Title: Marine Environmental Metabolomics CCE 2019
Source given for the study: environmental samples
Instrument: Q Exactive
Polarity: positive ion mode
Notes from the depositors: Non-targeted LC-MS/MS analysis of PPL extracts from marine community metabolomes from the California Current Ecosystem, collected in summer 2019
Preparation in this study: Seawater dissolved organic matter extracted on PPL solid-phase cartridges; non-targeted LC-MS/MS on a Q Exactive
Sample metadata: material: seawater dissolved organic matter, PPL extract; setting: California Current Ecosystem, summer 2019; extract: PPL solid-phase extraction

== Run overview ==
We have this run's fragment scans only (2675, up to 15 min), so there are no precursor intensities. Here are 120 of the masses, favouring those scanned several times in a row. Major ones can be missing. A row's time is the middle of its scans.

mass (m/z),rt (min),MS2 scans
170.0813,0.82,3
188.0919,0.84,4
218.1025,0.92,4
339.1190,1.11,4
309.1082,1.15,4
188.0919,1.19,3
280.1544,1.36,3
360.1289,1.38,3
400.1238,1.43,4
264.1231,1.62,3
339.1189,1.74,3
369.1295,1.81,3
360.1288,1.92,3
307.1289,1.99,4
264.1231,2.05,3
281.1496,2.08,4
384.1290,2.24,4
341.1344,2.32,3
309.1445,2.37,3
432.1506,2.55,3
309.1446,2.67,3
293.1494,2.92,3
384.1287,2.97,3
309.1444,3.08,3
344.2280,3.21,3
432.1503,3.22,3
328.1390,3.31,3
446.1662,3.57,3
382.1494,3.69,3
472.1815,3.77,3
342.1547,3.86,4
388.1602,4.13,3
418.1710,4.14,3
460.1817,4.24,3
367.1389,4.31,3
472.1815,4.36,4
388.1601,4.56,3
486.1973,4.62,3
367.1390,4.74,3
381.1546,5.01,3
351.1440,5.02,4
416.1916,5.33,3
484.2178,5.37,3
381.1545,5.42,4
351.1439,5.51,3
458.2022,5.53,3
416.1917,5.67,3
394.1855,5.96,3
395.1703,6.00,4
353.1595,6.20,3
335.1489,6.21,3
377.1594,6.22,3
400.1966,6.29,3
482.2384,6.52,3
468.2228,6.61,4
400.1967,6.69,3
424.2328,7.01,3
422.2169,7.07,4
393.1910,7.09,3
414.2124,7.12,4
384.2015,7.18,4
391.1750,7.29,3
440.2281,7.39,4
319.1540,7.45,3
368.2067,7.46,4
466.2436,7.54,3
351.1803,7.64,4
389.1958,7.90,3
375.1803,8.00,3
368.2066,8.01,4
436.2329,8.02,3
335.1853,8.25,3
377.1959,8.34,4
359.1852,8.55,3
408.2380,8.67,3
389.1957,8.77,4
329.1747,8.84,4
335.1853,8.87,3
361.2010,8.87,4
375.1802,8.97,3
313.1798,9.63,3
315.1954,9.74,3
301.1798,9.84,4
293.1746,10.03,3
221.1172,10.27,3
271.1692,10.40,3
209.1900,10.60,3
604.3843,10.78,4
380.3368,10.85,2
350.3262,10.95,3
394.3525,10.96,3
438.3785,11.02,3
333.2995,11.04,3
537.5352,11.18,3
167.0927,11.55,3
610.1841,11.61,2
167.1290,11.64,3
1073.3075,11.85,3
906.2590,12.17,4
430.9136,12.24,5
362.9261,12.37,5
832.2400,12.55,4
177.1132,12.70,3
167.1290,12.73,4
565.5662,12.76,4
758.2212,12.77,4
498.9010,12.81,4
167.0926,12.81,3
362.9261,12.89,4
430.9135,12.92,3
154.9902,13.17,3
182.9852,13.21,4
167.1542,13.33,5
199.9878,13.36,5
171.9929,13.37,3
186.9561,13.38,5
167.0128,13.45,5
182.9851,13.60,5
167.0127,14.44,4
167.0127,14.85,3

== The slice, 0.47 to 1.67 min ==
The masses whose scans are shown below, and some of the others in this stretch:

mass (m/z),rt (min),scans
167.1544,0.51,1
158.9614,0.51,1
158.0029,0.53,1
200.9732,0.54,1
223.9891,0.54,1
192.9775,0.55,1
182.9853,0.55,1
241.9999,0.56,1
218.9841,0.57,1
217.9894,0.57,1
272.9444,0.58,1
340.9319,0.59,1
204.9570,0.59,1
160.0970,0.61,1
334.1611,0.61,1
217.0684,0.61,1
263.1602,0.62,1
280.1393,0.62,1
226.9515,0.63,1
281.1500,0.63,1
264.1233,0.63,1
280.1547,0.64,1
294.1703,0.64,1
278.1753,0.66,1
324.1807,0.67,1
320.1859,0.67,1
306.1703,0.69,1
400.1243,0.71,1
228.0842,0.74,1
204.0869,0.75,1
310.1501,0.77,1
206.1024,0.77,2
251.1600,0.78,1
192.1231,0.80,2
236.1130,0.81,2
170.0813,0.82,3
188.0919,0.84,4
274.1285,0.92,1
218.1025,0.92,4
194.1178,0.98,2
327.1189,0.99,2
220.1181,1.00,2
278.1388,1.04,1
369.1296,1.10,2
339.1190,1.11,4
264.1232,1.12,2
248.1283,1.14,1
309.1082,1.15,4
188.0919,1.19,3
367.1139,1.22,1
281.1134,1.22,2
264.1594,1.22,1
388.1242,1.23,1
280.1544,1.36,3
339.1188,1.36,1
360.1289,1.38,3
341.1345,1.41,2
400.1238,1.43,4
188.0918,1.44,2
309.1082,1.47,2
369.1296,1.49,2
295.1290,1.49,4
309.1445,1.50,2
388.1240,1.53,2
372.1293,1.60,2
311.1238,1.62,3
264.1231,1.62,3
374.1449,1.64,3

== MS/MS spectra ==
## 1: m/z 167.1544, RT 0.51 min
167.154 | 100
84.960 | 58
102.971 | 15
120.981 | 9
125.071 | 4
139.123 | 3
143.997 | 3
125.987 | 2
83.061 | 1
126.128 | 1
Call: Likely inorganic or metal-containing ion. This scan alone may not settle the call.

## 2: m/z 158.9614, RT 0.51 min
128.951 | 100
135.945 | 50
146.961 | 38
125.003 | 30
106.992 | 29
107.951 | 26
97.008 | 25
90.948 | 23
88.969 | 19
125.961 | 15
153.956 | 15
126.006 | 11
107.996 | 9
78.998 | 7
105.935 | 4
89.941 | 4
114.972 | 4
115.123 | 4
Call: Likely salt cluster ion.

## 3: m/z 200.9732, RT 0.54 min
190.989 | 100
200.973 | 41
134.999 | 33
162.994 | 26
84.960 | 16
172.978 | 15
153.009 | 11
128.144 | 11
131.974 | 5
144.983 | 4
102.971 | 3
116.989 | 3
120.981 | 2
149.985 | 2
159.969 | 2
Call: Probably not a sample metabolite as such: calcium adduct ion, CaC8H3NO3+.

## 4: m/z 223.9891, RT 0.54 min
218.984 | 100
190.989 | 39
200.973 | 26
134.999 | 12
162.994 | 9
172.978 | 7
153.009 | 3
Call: Likely metal adduct ion.

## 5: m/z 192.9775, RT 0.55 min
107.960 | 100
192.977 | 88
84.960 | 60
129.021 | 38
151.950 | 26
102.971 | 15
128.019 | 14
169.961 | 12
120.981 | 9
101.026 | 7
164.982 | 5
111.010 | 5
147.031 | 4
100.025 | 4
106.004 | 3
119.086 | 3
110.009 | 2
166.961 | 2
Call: Probably not a sample metabolite as such: calcium adduct ion, CaC3H4N3O3Na+.

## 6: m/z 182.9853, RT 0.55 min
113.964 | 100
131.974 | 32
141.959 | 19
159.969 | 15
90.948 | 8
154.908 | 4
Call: Likely inorganic or metal-containing ion.

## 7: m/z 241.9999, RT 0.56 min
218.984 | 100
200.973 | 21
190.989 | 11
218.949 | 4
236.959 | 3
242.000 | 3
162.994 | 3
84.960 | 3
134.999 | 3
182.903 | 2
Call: Likely inorganic or metal-containing ion.

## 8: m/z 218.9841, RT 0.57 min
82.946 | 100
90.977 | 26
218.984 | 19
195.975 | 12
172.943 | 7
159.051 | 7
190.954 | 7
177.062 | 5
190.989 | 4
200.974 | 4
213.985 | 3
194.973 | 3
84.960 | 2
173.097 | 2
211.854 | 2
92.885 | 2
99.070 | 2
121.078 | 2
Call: Likely inorganic or metal-containing ion.

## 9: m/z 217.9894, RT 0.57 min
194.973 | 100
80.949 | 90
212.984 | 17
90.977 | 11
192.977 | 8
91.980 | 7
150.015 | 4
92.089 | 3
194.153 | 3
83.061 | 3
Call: Likely inorganic or metal-containing ion.

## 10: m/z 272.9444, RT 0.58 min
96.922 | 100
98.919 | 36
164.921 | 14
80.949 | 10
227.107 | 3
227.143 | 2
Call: Likely inorganic or metal-containing ion.

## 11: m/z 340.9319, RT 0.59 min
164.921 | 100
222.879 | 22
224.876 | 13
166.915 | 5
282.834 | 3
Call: Likely inorganic or metal-containing ion.

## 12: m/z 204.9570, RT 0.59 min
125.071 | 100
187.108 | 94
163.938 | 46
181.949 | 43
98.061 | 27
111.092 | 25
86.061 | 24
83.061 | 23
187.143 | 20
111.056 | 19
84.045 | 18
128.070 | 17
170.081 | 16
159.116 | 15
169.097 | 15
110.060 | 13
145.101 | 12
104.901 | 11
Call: Likely inorganic or metal-containing ion. This scan alone may not settle the call.

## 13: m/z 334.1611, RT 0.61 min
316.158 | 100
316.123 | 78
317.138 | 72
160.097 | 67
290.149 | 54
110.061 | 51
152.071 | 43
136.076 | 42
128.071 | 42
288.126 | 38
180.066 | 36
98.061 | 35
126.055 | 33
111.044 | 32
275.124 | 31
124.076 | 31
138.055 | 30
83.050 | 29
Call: By mass alone: 160.097 C7H14NO3+, 152.071 C8H10NO2+, 138.055 C7H8NO2+, 136.076 C8H10NO+, 128.071 C6H10NO2+, 126.055 C6H8NO2+, 124.076 C7H10NO+, 111.044 C6H7O2+, 110.061 C6H8NO+, 98.061 C5H8NO+, 83.050 C5H7O+. Often a marker: 136.076 (tyrosine immonium); isomers are possible.

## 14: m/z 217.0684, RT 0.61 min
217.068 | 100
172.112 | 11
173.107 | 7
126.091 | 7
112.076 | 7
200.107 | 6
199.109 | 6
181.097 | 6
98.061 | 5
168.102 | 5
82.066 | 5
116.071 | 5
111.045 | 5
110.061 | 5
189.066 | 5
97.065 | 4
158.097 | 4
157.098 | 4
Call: By mass alone: 112.076 C6H10NO+, 110.061 C6H8NO+, 98.061 C5H8NO+, 82.066 C5H8N+.

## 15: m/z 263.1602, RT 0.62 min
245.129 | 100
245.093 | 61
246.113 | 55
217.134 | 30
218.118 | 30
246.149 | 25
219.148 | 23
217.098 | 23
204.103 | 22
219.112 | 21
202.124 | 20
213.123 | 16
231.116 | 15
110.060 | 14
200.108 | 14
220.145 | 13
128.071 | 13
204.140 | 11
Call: Ion formula probably C11H23N2O5+. This ion alone may not settle the call.

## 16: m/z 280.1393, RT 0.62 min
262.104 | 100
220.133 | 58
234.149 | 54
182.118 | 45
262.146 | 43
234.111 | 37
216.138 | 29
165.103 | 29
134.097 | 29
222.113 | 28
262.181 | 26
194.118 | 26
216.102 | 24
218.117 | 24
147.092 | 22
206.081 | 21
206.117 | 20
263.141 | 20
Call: Ion formula C11H22NO7+; adduct and structure open. This scan alone may not settle the call.

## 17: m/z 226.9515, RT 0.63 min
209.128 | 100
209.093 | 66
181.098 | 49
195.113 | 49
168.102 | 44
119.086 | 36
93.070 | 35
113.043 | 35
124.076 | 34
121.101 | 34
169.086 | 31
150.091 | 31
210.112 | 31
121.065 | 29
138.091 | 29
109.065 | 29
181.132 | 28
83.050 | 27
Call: Likely salt cluster ion. This scan alone may not settle the call.

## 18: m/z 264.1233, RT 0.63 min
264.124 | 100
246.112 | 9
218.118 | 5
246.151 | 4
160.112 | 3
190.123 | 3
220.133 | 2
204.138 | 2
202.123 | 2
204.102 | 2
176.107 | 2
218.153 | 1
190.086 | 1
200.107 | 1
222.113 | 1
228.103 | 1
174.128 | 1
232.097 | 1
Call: Ion formula C14H18NO4+; adduct and structure open.
Peak assignments: 264.124 = precursor; 232.097 = C13H14NO3+; 228.103 = C14H14NO2+; 222.113 = C12H16NO3+; 218.118 = C13H16NO2+; 204.102 = C12H14NO2+; 202.123 = C13H16NO+; 200.107 = C13H14NO+; 190.123 = C12H16NO+; 190.086 = C11H12NO2+; 176.107 = C11H14NO+; 174.128 = C12H16N+; 160.112 = C11H14N+

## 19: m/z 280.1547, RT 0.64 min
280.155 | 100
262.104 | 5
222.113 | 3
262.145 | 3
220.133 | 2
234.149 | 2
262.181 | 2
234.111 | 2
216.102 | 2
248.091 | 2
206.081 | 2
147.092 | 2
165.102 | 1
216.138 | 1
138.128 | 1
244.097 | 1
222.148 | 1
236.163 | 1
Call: Ion formula probably C15H22NO4+.
Peak assignments: 280.155 = precursor; 262.145 = C15H20NO3+; 234.149 = C14H20NO2+; 222.113 = C12H16NO3+; 220.133 = C13H18NO2+; 216.138 = C14H18NO+; 216.102 = C13H14NO2+; 206.081 = C11H12NO3+; 138.128 = C9H16N+

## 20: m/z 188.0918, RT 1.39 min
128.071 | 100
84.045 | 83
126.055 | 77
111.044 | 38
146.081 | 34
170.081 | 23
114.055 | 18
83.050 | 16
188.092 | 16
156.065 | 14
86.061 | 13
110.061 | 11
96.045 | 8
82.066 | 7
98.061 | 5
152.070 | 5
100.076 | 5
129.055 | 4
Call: Ion formula C8H14NO4+; adduct and structure open. Class: Organooxygen compounds.
Peak assignments: 188.092 = precursor; 170.081 = C8H12NO3+; 156.065 = C7H10NO3+; 152.070 = C8H10NO2+; 146.081 = C6H12NO3+; 128.071 = C6H10NO2+; 126.055 = C6H8NO2+; 114.055 = C5H8NO2+; 111.044 = C6H7O2+; 110.061 = C6H8NO+; 100.076 = C5H10NO+; 98.061 = C5H8NO+; 96.045 = C5H6NO+; 86.061 = C4H8NO+; 84.045 = C4H6NO+; 83.050 = C5H7O+; 82.066 = C5H8N+

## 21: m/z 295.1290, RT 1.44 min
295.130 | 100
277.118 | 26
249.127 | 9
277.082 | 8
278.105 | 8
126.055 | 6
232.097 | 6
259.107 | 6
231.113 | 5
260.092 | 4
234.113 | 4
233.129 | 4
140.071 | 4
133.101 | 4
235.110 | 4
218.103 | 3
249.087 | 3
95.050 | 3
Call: Ion formula C14H19N2O5+; adduct and structure open.
Peak assignments: 295.130 = precursor; 277.118 = C14H17N2O4+; 260.092 = C14H14NO4+; 249.087 = C12H13N2O4+; 234.113 = C13H16NO3+; 233.129 = C13H17N2O2+; 232.097 = C13H14NO3+; 231.113 = C13H15N2O2+; 218.103 = C9H16NO5+; 140.071 = C7H10NO2+; 133.101 = C10H13+; 126.055 = C6H8NO2+; 95.050 = C6H7O+

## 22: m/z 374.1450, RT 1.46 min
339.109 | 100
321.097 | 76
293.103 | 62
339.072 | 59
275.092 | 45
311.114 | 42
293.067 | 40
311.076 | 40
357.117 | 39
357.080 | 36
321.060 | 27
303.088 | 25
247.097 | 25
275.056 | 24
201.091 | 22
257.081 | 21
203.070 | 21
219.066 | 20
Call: Likely formula C16H20O9 ([M+NH4]+, ion C16H24NO9+).
Peak assignments: 339.109 = C16H19O8+; 321.097 = C16H17O7+; 311.114 = C15H19O7+; 303.088 = C16H15O6+; 293.103 = C15H17O6+; 293.067 = C14H13O7+; 275.092 = C15H15O5+; 275.056 = C14H11O6+; 257.081 = C15H13O4+; 247.097 = C14H15O4+; 203.070 = C12H11O3+; 201.091 = C13H13O2+

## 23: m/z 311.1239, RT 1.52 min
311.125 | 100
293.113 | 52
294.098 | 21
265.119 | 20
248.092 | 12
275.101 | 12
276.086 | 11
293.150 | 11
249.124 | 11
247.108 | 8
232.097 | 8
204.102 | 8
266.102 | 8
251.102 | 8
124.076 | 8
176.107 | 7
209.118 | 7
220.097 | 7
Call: Likely formula C14H18N2O6 ([M+H]+, ion C14H19N2O6+).
Peak assignments: 311.125 = precursor; 294.098 = C14H16NO6+; 293.113 = C14H17N2O5+; 266.102 = C13H16NO5+; 265.119 = C13H17N2O4+; 249.124 = C13H17N2O3+; 248.092 = C13H14NO4+; 247.108 = C13H15N2O3+; 232.097 = C13H14NO3+; 220.097 = C12H14NO3+; 209.118 = C12H17O3+; 204.102 = C12H14NO2+; 176.107 = C11H14NO+; 124.076 = C7H10NO+

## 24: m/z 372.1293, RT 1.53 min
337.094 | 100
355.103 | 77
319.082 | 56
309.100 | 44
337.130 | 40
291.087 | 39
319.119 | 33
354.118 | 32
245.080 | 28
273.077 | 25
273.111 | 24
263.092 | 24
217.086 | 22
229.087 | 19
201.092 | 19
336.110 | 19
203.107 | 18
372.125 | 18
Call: Ion formula C16H22NO9+; adduct and structure open.
Peak assignments: 355.103 = C16H19O9+; 337.094 = C16H17O8+; 319.082 = C16H15O7+; 291.087 = C15H15O6+; 273.077 = C15H13O5+; 263.092 = C14H15O5+; 229.087 = C14H13O3+; 217.086 = C13H13O3+; 203.107 = C13H15O2+; 201.092 = C13H13O2+

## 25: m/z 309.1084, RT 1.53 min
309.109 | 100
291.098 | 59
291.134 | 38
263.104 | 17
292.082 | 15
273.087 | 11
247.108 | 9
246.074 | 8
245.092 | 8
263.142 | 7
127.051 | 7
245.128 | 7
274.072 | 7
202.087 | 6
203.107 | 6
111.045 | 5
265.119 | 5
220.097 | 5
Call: Ion formula C14H17N2O6+; adduct and structure open.
Peak assignments: 309.109 = precursor; 292.082 = C14H14NO6+; 291.098 = C14H15N2O5+; 274.072 = C14H12NO5+; 273.087 = C14H13N2O4+; 265.119 = C13H17N2O4+; 263.104 = C13H15N2O4+; 247.108 = C13H15N2O3+; 220.097 = C12H14NO3+; 203.107 = C13H15O2+; 202.087 = C12H12NO2+; 127.051 = C5H7N2O2+; 111.045 = C6H7O2+

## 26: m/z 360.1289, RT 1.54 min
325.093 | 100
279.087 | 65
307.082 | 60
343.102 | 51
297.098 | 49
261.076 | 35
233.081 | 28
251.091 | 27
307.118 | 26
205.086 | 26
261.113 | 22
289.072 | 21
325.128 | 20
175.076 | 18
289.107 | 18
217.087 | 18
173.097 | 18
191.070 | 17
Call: Likely formula C15H18O9 ([M+NH4]+, ion C15H22NO9+).
Peak assignments: 325.093 = C15H17O8+; 307.082 = C15H15O7+; 297.098 = C14H17O7+; 289.072 = C15H13O6+; 279.087 = C14H15O6+; 261.076 = C14H13O5+; 233.081 = C13H13O4+; 217.087 = C13H13O3+; 205.086 = C12H13O3+; 191.070 = C11H11O3+; 175.076 = C11H11O2+

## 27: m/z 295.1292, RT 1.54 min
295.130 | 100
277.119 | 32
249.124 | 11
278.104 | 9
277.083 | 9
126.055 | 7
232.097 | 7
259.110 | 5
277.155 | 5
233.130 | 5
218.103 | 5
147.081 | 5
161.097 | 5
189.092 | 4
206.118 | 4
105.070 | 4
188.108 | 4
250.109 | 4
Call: Ion formula C14H19N2O5+; adduct and structure open.
Peak assignments: 295.130 = precursor; 278.104 = C14H16NO5+; 277.119 = C14H17N2O4+; 249.124 = C13H17N2O3+; 233.130 = C13H17N2O2+; 232.097 = C13H14NO3+; 218.103 = C9H16NO5+; 206.118 = C12H16NO2+; 189.092 = C12H13O2+; 188.108 = C12H14NO+; 161.097 = C11H13O+; 147.081 = C10H11O+; 126.055 = C6H8NO2+; 105.070 = C8H9+

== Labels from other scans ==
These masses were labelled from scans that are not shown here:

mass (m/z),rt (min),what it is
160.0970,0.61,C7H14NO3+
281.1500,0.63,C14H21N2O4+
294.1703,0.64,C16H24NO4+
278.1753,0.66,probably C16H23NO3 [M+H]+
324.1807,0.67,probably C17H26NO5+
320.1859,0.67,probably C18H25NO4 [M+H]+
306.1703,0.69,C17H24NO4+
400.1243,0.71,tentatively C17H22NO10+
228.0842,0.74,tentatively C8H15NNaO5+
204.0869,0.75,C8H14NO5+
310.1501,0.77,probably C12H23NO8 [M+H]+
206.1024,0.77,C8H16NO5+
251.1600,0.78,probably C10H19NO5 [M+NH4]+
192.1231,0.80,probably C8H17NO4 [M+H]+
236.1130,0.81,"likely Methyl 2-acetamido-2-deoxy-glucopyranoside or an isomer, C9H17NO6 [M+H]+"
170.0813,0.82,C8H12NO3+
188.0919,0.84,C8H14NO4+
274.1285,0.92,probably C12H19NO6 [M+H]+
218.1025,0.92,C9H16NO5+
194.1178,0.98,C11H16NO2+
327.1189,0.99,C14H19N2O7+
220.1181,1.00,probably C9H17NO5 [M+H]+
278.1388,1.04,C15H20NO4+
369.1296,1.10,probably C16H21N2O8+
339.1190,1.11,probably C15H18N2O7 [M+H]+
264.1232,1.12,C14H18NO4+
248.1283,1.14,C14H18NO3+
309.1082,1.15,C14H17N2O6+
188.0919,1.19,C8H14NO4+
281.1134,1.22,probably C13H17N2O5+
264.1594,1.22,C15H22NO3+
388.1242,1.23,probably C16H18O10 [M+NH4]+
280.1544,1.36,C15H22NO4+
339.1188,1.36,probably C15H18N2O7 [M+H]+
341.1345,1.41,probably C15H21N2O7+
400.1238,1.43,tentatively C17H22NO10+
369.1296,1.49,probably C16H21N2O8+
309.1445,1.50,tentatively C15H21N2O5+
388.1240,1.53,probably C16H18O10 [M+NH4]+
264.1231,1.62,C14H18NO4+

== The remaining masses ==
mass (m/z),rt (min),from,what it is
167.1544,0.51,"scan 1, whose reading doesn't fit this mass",no label
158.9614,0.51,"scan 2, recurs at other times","probably a salt cluster ion (perhaps background, or a peak's tail)"
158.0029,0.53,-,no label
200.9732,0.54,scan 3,probably a calcium adduct ion
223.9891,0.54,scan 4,probably a metal adduct ion
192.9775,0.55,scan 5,probably a calcium adduct ion
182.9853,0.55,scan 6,probably an inorganic or metal-containing ion
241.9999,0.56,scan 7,probably an inorganic or metal-containing ion
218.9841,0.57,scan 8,probably an inorganic or metal-containing ion
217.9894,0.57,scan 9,probably an inorganic or metal-containing ion
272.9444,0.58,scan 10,probably an inorganic or metal-containing ion
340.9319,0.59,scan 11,probably an inorganic or metal-containing ion
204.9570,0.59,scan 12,probably an inorganic or metal-containing ion
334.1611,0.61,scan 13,no label
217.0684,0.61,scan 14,no label
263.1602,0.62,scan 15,tentatively C11H23N2O5+
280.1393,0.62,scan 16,probably C11H22NO7+
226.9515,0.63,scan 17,probably a salt cluster ion
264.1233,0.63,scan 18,C14H18NO4+
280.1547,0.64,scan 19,tentatively C15H22NO4+
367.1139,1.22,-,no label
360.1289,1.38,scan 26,probably C15H18O9 [M+NH4]+
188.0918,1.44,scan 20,C8H14NO4+
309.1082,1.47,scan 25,C14H17N2O6+
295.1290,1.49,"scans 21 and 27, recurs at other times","C14H19N2O5+ (perhaps background, or a peak's tail)"
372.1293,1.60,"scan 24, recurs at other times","C16H22NO9+ (perhaps background, or a peak's tail)"
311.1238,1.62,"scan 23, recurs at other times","probably C14H18N2O6 [M+H]+ (perhaps background, or a peak's tail)"
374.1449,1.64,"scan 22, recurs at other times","probably C16H20O9 [M+NH4]+ (perhaps background, or a peak's tail)"